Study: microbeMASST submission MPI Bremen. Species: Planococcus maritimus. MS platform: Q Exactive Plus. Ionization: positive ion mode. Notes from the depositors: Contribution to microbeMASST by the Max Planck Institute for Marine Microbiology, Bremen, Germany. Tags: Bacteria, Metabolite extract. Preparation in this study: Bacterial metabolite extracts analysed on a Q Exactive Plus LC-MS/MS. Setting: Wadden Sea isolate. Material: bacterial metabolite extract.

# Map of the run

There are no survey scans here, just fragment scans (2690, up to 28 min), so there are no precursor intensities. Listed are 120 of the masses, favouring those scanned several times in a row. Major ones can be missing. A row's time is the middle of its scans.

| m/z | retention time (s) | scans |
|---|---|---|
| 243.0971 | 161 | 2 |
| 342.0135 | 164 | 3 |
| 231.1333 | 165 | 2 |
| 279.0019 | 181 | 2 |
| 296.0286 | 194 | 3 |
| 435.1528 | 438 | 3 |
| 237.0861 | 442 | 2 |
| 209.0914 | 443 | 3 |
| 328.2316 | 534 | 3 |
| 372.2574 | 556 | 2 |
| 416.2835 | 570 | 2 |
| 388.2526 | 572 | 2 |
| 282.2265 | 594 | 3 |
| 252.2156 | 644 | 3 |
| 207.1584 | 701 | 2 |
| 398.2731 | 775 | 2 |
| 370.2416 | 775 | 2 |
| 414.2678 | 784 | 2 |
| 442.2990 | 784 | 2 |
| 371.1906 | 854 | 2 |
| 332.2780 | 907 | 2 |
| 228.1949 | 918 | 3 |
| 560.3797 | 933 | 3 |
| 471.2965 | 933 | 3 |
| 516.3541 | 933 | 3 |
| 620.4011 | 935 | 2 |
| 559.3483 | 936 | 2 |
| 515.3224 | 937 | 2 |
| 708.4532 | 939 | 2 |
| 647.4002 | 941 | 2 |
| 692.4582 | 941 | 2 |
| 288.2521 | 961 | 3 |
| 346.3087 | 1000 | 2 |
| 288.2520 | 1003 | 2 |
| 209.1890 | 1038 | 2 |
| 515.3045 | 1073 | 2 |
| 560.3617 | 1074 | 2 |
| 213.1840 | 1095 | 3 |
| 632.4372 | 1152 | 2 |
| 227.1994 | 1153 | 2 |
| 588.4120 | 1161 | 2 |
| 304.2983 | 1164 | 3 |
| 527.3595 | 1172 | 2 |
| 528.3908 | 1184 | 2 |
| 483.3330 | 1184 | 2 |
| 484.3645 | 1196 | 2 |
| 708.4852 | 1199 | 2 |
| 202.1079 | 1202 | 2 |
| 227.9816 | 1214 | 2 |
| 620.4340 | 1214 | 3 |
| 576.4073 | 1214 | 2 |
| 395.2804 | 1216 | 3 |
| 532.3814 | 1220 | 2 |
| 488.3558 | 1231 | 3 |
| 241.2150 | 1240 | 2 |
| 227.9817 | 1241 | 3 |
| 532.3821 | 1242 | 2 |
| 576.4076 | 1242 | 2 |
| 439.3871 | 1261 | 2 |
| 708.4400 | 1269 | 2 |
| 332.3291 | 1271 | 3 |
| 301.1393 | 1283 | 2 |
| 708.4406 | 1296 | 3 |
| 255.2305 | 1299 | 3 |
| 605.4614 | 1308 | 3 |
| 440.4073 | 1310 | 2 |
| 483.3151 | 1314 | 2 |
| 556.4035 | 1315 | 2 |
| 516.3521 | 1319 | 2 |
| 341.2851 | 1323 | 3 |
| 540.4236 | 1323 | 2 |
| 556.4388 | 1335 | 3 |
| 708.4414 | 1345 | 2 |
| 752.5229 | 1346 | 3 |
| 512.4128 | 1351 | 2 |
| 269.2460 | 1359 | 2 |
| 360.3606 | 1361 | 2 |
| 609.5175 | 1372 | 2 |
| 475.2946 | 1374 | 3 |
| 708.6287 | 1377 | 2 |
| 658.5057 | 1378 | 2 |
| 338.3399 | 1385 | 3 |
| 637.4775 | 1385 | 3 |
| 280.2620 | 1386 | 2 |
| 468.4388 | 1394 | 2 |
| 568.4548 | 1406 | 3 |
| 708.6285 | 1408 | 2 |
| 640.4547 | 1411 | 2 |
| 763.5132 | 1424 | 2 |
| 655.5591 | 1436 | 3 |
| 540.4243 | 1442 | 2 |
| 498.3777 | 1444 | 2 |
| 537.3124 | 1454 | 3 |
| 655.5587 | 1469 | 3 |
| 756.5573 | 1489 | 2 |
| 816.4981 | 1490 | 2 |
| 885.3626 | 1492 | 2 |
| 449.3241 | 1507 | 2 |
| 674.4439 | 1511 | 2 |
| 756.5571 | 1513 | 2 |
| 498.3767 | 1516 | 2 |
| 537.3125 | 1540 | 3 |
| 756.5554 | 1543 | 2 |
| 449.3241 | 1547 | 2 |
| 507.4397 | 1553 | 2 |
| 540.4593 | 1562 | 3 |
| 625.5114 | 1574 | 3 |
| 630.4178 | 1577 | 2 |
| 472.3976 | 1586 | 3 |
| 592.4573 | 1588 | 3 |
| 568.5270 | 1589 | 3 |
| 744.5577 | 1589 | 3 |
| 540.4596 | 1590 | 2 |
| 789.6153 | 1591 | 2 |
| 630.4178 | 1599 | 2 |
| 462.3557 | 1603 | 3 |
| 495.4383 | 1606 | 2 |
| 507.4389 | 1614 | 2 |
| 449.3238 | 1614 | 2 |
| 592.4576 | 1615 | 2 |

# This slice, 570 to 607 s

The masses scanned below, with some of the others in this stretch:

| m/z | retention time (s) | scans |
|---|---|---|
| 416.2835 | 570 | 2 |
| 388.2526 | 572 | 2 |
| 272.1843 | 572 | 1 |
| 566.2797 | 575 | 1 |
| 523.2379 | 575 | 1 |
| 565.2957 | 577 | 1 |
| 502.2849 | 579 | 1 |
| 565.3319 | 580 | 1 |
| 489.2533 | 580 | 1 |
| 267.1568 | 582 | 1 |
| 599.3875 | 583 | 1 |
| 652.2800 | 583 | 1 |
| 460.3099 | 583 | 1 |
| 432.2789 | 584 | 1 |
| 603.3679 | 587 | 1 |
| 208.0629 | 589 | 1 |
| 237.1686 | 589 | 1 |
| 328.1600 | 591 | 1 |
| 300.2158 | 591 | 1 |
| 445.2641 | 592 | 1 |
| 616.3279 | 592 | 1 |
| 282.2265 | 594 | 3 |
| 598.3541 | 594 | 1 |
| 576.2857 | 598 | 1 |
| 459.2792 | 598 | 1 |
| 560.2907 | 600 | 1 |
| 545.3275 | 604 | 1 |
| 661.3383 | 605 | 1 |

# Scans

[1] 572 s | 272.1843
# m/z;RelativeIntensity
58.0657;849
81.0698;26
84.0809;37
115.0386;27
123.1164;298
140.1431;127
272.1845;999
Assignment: C14H26NO4+; most likely C14H25NO4 as [M+H]+. No structure assigned. Class: Fatty Acyls.
Peak formulas, by exact mass:
  58.0657 C3H8N+
  84.0809 C5H10N+
  123.1164 C9H15+
  140.1431 C9H18N+
  272.1845 C14H26NO4+ (precursor)
Possible structures for C14H25NO4 [M+H]+ (probability):
  COC(=O)CCC(=O)OC1CC(C)(C)NC(C)(C)C1, p=0.25
  CC1(C)CC(OC(=O)CCCC(=O)O)CC(C)(C)N1, p=0.23
  CC(CC(=O)OC1CC(C)(C)NC(C)(C)C1)C(=O)O, p=0.04
  something else, p=0.48

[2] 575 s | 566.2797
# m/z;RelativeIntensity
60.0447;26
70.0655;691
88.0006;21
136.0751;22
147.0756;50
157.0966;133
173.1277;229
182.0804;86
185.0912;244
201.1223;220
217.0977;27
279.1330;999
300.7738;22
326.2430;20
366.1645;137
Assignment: Tentative composition C26H40N5O9+.
Peak formulas, by exact mass:
  70.0655 C4H8N+
  147.0756 C5H11N2O3+
  157.0966 C7H13N2O2+
  173.1277 C8H17N2O2+
  182.0804 C9H12NO3+
  185.0912 C8H13N2O3+
  201.1223 C9H17N2O3+
  279.1330 C14H19N2O4+
  366.1645 C17H24N3O6+

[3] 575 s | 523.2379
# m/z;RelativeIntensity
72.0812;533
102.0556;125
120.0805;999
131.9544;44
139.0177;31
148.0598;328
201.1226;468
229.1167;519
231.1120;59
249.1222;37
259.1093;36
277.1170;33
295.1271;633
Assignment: C24H35N4O9+; most likely C24H34N4O9 as [M+H]+. No structure assigned. Class: Polypeptides.
Peak formulas, by exact mass:
  72.0812 C4H10N+
  102.0556 C4H8NO2+
  120.0805 C8H10N+
  148.0598 C5H10NO4+
  201.1226 C9H17N2O3+
  231.1120 C13H15N2O2+
Possible structures for C24H34N4O9 [M+H]+ (probability):
  CC(C)CC(N)C(=O)NC(CC(=O)O)C(=O)NC(Cc1ccccc1)C(=O)NC(CCC(=O)O)C(=O)O (in silico), p=0.15
  CCC(C)C(N)C(=O)NC(CC(=O)O)C(=O)NC(Cc1ccccc1)C(=O)NC(CCC(=O)O)C(=O)O (in silico), p=0.03
  something else, p=0.82

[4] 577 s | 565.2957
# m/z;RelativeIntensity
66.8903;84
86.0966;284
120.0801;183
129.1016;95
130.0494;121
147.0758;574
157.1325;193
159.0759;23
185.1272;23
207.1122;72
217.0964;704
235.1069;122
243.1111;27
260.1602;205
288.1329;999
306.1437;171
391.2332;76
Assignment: Low-mass fragments fit 147.0758 C5H11N2O3+, 130.0494 C5H8NO3+, 120.0801 C8H10N+, 86.0966 C5H12N+. Often a marker: 120.0801 (phenylalanine immonium), 86.0966 (leucine or isoleucine immonium); isomers are possible.

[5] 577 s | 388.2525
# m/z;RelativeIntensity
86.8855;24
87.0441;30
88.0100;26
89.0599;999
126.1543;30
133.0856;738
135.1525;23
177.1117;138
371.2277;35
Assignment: Best structure, with high confidence: Octaethylene glycol, OCCOCCOCCOCCOCCOCCOCCOCCO (C16H34O9, [M+NH4]+). Class: Organooxygen compounds.
Peak formulas, by exact mass:
  89.0599 C4H9O2+
  133.0856 C6H13O3+
  177.1117 C8H17O4+
Possible structures for C16H34O9 [M+NH4]+ (probability):
  Octaethylene glycol, OCCOCCOCCOCCOCCOCCOCCOCCO, p=0.91
  something else, p=0.09

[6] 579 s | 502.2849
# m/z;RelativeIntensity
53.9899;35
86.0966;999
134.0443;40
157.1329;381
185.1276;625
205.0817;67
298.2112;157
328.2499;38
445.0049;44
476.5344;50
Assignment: Tentative composition C22H40N5O8+.
Peak formulas, by exact mass:
  86.0966 C5H12N+
  157.1329 C8H17N2O+
  185.1276 C9H17N2O2+
  205.0817 C7H13N2O5+
  298.2112 C15H28N3O3+

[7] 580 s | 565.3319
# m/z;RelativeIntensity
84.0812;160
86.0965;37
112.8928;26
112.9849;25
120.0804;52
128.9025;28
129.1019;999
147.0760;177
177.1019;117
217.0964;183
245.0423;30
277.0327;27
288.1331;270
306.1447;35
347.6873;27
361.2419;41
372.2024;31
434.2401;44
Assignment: Candidate ion formulas, none certain: C27H45N6O7+ 0.10. Low-mass fragments fit 147.0760 C5H11N2O3+, 129.1019 C6H13N2O+, 120.0804 C8H10N+, 84.0812 C5H10N+. Often a marker: 84.0812 (lysine or pipecolate immonium); isomers are possible.

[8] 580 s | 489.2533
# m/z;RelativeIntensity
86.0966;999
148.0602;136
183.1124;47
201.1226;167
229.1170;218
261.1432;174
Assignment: Composition C21H37N4O9+; not identified further. Class: Polypeptides.
Peak formulas, by exact mass:
  86.0966 C5H12N+
  148.0602 C5H10NO4+
  183.1124 C9H15N2O2+
  201.1226 C9H17N2O3+
  261.1432 C11H21N2O5+

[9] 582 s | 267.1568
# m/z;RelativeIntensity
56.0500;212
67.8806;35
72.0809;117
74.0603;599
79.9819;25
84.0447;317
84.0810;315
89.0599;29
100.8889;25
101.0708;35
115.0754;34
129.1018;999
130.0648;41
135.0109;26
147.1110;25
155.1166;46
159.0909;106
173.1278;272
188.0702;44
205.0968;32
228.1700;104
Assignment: Low-mass fragments fit 159.0909 C10H11N2+, 129.1018 C6H13N2O+, 84.0810 C5H10N+, 74.0603 C3H8NO+, 72.0809 C4H10N+, 56.0500 C3H6N+. Often a marker: 84.0810 (lysine or pipecolate immonium); isomers are possible.

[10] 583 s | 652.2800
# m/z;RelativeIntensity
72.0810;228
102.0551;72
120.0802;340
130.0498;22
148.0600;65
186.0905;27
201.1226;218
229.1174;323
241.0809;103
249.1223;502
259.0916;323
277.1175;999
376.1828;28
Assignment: Tentative composition C29H42N5O12+.
Peak formulas, by exact mass:
  72.0810 C4H10N+
  102.0551 C4H8NO2+
  120.0802 C8H10N+
  148.0600 C5H10NO4+
  201.1226 C9H17N2O3+
  229.1174 C10H17N2O4+
  241.0809 C10H13N2O5+
  249.1223 C13H17N2O3+
  259.0916 C10H15N2O6+
  277.1175 C14H17N2O4+

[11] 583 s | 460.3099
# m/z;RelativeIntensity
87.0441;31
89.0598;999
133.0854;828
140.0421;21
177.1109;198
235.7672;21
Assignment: C20H46NO10+; most likely C20H42O10 as [M+NH4]+. No structure assigned. Class: Organooxygen compounds.
Peak formulas, by exact mass:
  89.0598 C4H9O2+
  133.0854 C6H13O3+
  177.1109 C8H17O4+
Possible structures for C20H42O10 [M+NH4]+ (probability):
  OCCOCCOCCOCCOCCCCOCCOCCOCCOCCO, p=0.48
  PEG-10EO, CCOCCOCCOCCOCCOCCOCCOCCOCCOCCO, p=0.08
  something else, p=0.44

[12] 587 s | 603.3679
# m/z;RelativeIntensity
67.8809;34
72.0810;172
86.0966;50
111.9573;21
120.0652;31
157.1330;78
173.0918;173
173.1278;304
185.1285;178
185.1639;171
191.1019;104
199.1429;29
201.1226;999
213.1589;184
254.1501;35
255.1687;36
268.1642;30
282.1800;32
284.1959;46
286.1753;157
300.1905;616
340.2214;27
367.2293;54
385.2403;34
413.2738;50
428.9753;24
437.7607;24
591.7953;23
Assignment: C27H51N6O9+; most likely C27H50N6O9 as [M+H]+. No structure assigned.
Peak formulas, by exact mass:
  72.0810 C4H10N+
  86.0966 C5H12N+
  157.1330 C8H17N2O+
  173.0918 C7H13N2O3+
  173.1278 C8H17N2O2+
  185.1285 C9H17N2O2+
  185.1639 C10H21N2O+
  191.1019 C7H15N2O4+
  201.1226 C9H17N2O3+
  213.1589 C11H21N2O2+
  284.1959 C14H26N3O3+
  286.1753 C13H24N3O4+
  300.1905 C14H26N3O4+
  367.2293 C13H31N6O6+

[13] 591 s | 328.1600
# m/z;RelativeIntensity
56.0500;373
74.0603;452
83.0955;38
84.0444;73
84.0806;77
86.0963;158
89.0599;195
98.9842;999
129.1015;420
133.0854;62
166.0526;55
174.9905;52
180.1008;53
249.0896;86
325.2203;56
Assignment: Low-mass fragments fit 133.0854 C6H13O3+, 89.0599 C4H9O2+, 86.0963 C5H12N+, 84.0806 C5H10N+, 84.0444 C4H6NO+, 74.0603 C3H8NO+, 56.0500 C3H6N+. Often a marker: 89.0599 (polyethylene glycol unit), 86.0963 (leucine or isoleucine immonium); isomers are possible.

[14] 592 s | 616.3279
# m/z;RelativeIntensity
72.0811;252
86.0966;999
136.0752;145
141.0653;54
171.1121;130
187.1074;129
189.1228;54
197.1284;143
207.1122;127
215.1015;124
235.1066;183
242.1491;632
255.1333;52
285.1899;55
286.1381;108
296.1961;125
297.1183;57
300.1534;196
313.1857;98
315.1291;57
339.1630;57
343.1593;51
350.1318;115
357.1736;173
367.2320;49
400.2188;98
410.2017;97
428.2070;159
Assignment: Low-mass fragments fit 141.0653 C6H9N2O2+, 136.0752 C8H10NO+, 86.0966 C5H12N+, 72.0811 C4H10N+. Often a marker: 86.0966 (leucine or isoleucine immonium); isomers are possible.

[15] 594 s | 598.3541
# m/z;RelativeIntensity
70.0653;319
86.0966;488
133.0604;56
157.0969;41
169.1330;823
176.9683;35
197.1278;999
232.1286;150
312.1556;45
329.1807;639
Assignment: Low-mass fragments fit 169.1330 C9H17N2O+, 86.0966 C5H12N+, 70.0653 C4H8N+. Often a marker: 86.0966 (leucine or isoleucine immonium), 70.0653 (proline immonium); isomers are possible.

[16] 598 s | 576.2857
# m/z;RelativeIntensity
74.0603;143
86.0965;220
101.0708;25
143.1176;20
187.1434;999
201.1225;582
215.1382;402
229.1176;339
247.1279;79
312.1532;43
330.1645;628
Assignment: Candidate ion formulas, none certain: C33H42N3O4S+ 0.18. Low-mass fragments fit 86.0965 C5H12N+, 74.0603 C3H8NO+. Often a marker: 86.0965 (leucine or isoleucine immonium); isomers are possible.

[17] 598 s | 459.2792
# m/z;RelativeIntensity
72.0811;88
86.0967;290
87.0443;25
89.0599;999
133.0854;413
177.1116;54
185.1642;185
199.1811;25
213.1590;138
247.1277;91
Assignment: Candidate ion formulas, none certain: C21H39N4O7+ 0.31. Low-mass fragments fit 133.0854 C6H13O3+, 89.0599 C4H9O2+, 86.0967 C5H12N+, 72.0811 C4H10N+. Often a marker: 133.0854 (polyethylene glycol unit), 89.0599 (polyethylene glycol unit), 86.0967 (leucine or isoleucine immonium); isomers are possible.

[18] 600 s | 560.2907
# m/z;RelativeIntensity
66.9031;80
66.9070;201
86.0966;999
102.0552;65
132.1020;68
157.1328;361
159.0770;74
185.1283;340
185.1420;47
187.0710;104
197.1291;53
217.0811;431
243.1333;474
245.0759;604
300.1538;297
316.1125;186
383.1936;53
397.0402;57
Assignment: Tentative composition C24H42N5O10+.
Peak formulas, by exact mass:
  86.0966 C5H12N+
  102.0552 C4H8NO2+
  132.1020 C6H14NO2+
  157.1328 C8H17N2O+
  159.0770 C6H11N2O3+
  185.1283 C9H17N2O2+
  187.0710 C7H11N2O4+
  197.1291 C10H17N2O2+
  217.0811 C8H13N2O5+
  243.1333 C11H19N2O4+
  245.0759 C9H13N2O6+
  300.1538 C13H22N3O5+
  316.1125 C12H18N3O7+
Possible structures for C24H41N5O10 [M+H]+ (probability):
  CCC(C)C(N)C(=O)NC(C)C(=O)NC(CC(=O)O)C(=O)NC(CCC(=O)O)C(=O)NC(C(=O)O)C(C)CC, p=0.13
  CCC(C)C(NC(=O)C(C)NC(=O)C(CC(C)C)NC(=O)C(N)CCC(=O)O)C(=O)NC(CC(=O)O)C(=O)O, p=0.12
  CC(C)CC(NC(=O)C(C)N)C(=O)NC(CC(C)C)C(=O)NC(CCC(=O)O)C(=O)NC(CC(=O)O)C(=O)O (in silico), p=0.03
  something else, p=0.72

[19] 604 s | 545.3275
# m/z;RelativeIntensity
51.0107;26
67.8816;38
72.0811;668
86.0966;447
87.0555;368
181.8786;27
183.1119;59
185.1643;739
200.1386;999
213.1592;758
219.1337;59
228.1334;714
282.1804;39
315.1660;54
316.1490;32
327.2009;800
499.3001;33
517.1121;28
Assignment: Tentative composition C24H45N6O8+.
Peak formulas, by exact mass:
  72.0811 C4H10N+
  86.0966 C5H12N+
  87.0555 C3H7N2O+
  183.1119 C9H15N2O2+
  185.1643 C10H21N2O+
  200.1386 C9H18N3O2+
  213.1592 C11H21N2O2+
  219.1337 C9H19N2O4+
  228.1334 C10H18N3O3+
  315.1660 C13H23N4O5+
  327.2009 C14H31O8+
Possible structures for C24H44N6O8 [M+H]+ (probability):
  CC(C)CC(N)C(=O)NC(C(=O)NC(C(=O)NC(C(=O)NC(CC(N)=O)C(=O)O)C(C)O)C(C)C)C(C)C, p=0.07
  CCC(C)C(NC(=O)C(N)C(C)C)C(=O)NC(CC(N)=O)C(=O)NC(CC(C)C)C(=O)NC(CO)C(=O)O (in silico), p=0.04
  something else, p=0.89

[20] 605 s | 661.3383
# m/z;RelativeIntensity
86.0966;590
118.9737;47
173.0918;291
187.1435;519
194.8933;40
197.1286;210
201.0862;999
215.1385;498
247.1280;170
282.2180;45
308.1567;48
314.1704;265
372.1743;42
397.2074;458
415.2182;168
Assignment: Low-mass fragments fit 173.0918 C7H13N2O3+, 86.0966 C5H12N+. Often a marker: 86.0966 (leucine or isoleucine immonium); isomers are possible.

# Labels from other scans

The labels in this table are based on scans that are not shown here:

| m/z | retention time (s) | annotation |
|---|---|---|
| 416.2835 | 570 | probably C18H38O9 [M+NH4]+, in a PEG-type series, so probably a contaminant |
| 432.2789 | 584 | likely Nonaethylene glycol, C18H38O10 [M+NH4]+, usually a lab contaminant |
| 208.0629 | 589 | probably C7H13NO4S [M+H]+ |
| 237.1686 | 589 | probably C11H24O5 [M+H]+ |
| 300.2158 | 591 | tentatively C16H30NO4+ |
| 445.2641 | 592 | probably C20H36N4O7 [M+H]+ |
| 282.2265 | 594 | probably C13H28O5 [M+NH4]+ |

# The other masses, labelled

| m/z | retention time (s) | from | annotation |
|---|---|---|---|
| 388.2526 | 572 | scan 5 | Octaethylene glycol, C16H34O9 [M+NH4]+, usually a lab contaminant |
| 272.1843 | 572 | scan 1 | probably C14H25NO4 [M+H]+ |
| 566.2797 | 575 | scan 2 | tentatively C26H40N5O9+ |
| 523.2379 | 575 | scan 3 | probably C24H34N4O9 [M+H]+ |
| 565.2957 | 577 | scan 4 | unassigned |
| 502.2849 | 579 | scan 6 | tentatively C22H40N5O8+ |
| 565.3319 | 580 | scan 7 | unassigned |
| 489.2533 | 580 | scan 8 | C21H37N4O9+ |
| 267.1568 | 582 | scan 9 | unassigned |
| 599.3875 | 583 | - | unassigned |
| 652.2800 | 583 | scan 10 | tentatively C29H42N5O12+ |
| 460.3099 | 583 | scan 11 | probably C20H42O10 [M+NH4]+, in a PEG-type series, so probably a contaminant |
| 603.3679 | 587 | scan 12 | probably C27H50N6O9 [M+H]+ |
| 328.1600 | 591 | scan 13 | unassigned |
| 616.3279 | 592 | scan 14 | unassigned |
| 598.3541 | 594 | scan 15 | unassigned |
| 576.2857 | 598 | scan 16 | unassigned |
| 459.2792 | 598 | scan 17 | unassigned |
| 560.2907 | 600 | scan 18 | tentatively C24H42N5O10+ |
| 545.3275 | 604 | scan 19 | tentatively C24H45N6O8+ |
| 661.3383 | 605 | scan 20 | unassigned |